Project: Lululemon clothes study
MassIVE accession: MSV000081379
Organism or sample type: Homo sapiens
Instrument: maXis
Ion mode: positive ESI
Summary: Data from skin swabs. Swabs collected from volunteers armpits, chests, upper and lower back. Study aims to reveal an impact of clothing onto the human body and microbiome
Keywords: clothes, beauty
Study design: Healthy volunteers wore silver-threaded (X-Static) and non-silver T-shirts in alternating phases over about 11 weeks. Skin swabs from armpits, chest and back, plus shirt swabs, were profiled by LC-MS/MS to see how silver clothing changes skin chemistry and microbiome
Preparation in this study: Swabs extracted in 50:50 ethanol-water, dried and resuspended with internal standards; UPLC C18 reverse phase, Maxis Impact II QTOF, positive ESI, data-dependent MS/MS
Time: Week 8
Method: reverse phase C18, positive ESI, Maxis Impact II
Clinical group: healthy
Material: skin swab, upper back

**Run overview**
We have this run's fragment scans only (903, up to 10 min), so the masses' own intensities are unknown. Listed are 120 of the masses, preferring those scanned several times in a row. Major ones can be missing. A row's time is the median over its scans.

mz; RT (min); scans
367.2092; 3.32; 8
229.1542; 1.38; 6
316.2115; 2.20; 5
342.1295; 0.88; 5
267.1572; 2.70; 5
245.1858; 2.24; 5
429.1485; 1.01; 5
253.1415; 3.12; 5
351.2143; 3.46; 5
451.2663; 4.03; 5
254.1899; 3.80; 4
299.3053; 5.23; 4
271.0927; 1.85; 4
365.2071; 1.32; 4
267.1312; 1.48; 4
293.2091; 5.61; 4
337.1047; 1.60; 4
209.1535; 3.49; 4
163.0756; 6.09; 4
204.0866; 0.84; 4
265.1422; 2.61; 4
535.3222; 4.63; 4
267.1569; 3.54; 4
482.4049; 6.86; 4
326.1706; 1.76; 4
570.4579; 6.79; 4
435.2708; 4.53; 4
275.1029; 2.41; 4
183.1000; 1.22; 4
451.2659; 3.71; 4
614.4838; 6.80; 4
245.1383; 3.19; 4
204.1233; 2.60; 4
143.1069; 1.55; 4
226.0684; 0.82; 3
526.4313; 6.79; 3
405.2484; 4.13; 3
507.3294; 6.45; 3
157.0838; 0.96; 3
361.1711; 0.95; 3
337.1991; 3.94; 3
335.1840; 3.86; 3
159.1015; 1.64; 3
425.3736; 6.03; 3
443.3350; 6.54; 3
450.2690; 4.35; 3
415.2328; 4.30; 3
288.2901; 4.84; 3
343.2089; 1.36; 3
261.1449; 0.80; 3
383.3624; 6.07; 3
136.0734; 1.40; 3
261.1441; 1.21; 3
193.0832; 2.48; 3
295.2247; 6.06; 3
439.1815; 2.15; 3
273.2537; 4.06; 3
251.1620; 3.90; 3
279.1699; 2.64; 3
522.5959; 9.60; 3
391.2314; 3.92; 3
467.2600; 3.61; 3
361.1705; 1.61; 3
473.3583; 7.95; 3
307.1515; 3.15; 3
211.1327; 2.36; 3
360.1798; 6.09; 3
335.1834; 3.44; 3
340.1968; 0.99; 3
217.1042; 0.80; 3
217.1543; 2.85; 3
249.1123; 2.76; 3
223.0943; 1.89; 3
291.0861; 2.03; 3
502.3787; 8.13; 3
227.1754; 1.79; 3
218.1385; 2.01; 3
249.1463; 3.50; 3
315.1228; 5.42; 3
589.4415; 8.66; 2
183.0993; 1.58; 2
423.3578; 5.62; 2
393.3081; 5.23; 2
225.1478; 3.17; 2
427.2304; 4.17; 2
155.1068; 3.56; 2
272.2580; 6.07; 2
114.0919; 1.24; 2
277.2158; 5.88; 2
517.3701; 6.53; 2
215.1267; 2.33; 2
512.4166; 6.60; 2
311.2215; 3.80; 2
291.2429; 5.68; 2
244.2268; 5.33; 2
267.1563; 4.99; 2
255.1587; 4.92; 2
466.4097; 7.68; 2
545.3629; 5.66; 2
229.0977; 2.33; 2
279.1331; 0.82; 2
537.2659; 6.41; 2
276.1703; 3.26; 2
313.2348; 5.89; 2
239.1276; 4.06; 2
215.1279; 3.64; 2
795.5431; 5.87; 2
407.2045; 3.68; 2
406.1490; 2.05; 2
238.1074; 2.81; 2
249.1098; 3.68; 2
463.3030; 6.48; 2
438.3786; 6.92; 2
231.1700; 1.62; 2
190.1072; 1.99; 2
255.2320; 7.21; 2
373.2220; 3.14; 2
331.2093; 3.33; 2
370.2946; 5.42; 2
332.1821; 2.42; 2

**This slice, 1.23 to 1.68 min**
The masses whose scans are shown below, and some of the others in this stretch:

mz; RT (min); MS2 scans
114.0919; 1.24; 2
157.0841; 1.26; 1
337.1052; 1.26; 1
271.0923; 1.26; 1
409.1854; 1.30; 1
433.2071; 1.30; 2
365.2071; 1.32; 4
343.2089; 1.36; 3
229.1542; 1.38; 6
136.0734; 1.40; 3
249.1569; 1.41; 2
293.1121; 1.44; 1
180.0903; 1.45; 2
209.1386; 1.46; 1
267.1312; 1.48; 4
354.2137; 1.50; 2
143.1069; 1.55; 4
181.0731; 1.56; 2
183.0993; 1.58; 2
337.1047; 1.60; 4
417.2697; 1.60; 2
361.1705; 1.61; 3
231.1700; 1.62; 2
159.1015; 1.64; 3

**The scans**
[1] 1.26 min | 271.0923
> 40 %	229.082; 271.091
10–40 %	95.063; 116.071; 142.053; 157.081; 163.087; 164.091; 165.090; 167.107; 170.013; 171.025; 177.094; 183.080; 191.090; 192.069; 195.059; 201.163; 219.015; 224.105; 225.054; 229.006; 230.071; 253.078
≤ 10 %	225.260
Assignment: Precursor loses C2H2O to 229.082, C6H8O6 to 95.063. Fragments with one fitting formula: 116.071 C5H10NO2+. Formula: undetermined. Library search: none.

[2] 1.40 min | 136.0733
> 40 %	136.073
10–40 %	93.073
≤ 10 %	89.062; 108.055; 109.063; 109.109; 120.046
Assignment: Ion formula probably C6H11NNaO+. A better scan would help confirm this.

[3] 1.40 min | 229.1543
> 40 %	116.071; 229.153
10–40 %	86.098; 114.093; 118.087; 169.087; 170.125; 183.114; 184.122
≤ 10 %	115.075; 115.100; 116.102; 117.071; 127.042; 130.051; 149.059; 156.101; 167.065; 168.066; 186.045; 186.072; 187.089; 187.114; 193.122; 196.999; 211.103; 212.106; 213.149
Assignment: Likely formula C11H20N2O3 ([M+H]+, ion C11H21N2O3+). A better scan would help confirm this. Estimated probability 0.74.
Fragment ions:
- m/z 229.153 C11H21N2O3+ precursor
- m/z 183.114 C9H15N2O2+
- m/z 169.087 C9H13O3+
- m/z 156.101 C8H14NO2+
- m/z 130.051 C5H8NO3+
- m/z 118.087 C5H12NO2+
- m/z 117.071 C9H9+
- m/z 116.071 C5H10NO2+
- m/z 115.075 C6H11O2+
- m/z 86.098 C5H12N+
Ranked candidates for C11H20N2O3 [M+H]+:
- H-Ile-Pro-OH, CCC(C)C(N)C(=O)N1CCCC1C(=O)O (10%)
- other (90%)

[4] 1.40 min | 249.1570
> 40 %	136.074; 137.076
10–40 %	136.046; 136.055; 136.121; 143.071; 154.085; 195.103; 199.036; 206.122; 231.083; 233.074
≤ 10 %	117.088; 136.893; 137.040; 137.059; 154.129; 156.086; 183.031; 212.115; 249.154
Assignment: Composition C12H22N2NaO2+; not identified further. A better scan would help confirm this. Estimated probability 0.98.
Fragment ions:
- m/z 136.074 C6H11NNaO+

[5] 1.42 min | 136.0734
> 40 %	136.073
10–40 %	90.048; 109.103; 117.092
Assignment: Ion formula probably C6H11NNaO+. A better scan would help confirm this.

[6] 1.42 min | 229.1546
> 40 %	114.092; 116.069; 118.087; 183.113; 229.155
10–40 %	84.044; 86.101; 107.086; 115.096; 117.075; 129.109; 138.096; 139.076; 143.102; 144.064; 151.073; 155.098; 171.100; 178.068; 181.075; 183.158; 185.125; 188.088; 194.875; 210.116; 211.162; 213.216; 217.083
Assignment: Ion formula probably C11H21N2O3+. Estimated probability 0.51.
Fragment ions:
- m/z 229.155 C11H21N2O3+ precursor
- m/z 183.113 C9H15N2O2+
- m/z 171.100 C9H15O3+
- m/z 139.076 C8H11O2+
- m/z 118.087 C5H12NO2+
- m/z 116.069 C5H10NO2+
- m/z 114.092 C6H12NO+
- m/z 107.086 C8H11+
- m/z 84.044 C4H6NO+

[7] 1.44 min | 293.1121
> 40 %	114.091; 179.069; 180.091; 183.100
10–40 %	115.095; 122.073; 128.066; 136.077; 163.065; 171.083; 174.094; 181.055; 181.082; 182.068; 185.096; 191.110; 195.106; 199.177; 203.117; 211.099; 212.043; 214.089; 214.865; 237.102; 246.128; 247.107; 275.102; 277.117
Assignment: Precursor loses H2O to 275.102, CH2O2 to 247.107. Formula: undetermined. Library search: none.

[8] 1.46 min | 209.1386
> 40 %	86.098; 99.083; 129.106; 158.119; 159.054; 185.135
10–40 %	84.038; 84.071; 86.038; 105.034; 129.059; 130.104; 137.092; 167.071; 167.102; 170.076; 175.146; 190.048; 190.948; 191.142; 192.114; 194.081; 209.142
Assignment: Precursor loses NH3 to 192.114. Fragments with one fitting formula: 158.119 C8H16NO2+, 86.098 C5H12N+. Possible markers: 86.098 (leucine or isoleucine immonium). Formula: undetermined. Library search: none.

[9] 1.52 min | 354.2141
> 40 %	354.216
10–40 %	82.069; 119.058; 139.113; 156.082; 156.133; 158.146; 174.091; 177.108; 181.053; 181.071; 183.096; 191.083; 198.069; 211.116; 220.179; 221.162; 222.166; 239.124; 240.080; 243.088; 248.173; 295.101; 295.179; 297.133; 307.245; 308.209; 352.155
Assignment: Precursor loses CH2O2 to 308.209. Formula: undetermined. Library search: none.

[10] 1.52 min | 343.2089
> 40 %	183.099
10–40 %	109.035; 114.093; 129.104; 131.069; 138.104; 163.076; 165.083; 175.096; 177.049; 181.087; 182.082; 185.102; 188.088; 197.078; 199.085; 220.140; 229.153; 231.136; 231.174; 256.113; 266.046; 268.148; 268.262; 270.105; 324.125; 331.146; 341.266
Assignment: Composition C16H32NaO6+; not identified further. A better scan would help confirm this. Some main peaks are unassigned, so the spectrum may be mixed.

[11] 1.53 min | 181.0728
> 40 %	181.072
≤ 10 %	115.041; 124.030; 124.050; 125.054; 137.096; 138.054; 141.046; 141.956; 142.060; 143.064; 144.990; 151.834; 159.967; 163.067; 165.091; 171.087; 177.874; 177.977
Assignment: Reads as inorganic or metal-containing ion. A better scan would help confirm this. Estimated probability 0.76.

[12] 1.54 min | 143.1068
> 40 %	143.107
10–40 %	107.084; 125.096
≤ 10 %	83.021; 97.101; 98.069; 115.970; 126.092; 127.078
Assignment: Likely formula C8H14O2 ([M+H]+, ion C8H15O2+). A better scan would help confirm this. Estimated probability 0.88.
Fragment ions:
- m/z 143.107 C8H15O2+ precursor
- m/z 125.096 C8H13O+
- m/z 97.101 C7H13+
Ranked candidates for C8H14O2 [M+H]+:
- gamma-Octanolactone, CCCCC1CCC(=O)O1 (23%)
- 5-hydroxy-3-methylhept-6-en-2-one, C=CC(O)CC(C)C(C)=O (4%)
- 9-oxabicyclo[3.3.1]nonan-2-ol, OC1CCC2CCCC1O2 (4%)
- other (69%)

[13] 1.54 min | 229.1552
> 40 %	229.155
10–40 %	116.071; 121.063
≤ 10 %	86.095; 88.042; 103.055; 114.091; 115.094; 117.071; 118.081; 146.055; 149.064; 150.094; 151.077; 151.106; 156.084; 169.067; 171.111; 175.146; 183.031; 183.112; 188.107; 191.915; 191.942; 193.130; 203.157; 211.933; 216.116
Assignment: Ion formula probably C11H21N2O3+. A better scan would help confirm this.

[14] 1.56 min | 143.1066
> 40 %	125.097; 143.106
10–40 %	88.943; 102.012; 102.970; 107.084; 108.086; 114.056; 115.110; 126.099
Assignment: Likely formula C8H14O2 ([M+H]+, ion C8H15O2+).

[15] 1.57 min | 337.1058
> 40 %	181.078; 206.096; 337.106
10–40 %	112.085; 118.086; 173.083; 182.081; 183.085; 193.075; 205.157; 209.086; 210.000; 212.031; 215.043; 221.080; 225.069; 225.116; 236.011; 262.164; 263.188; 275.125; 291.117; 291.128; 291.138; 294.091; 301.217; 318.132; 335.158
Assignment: Ion formula probably C18H18NaO5+. This ion alone may not settle the call. Some main peaks are unassigned, so the spectrum may be mixed.

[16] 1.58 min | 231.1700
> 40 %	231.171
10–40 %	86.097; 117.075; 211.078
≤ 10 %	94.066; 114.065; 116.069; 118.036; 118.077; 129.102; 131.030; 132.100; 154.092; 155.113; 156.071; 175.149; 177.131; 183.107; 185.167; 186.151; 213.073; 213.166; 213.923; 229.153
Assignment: Ion formula probably C11H23N2O3+. A better scan would help confirm this.

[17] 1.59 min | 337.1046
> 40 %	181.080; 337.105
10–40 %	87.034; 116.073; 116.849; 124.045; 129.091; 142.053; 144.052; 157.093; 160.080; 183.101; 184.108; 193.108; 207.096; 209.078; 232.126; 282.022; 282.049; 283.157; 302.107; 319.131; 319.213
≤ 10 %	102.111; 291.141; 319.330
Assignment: Ion formula probably C18H18NaO5+. This ion alone may not settle the call. Some main peaks are unassigned, so the spectrum may be mixed.

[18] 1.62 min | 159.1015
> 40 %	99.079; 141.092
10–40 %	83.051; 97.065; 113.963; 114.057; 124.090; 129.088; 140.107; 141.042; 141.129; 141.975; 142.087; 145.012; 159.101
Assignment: Likely formula C8H14O3 ([M+H]+, ion C8H15O3+).

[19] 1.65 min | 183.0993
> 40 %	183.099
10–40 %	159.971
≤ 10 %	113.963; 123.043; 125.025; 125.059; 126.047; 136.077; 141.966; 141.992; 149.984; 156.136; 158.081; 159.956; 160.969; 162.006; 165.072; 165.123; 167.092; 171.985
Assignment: Ion formula probably C10H15O3+. A better scan would help confirm this.

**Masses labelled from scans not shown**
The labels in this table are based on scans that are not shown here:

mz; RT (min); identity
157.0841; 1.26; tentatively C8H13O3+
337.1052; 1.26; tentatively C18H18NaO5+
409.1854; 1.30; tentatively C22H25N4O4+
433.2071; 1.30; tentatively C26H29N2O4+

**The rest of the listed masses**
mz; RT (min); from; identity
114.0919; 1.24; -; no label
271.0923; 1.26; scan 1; no label
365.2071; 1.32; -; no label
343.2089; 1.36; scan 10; probably C16H32NaO6+ (the spectrum may be mixed)
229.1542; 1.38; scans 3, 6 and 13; probably C11H20N2O3 [M+H]+
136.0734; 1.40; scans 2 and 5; tentatively C6H11NNaO+
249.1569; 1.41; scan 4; probably C12H22N2NaO2+
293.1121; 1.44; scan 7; no label
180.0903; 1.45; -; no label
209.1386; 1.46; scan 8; no label
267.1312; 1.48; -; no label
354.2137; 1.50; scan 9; no label
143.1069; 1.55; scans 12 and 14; probably C8H14O2 [M+H]+
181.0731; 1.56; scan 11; probably an inorganic or metal-containing ion
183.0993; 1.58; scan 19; tentatively C10H15O3+
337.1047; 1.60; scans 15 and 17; tentatively C18H18NaO5+ (the spectrum may be mixed)
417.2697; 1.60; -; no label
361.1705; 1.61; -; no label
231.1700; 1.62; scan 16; tentatively C11H23N2O3+
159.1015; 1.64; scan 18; probably C8H14O3 [M+H]+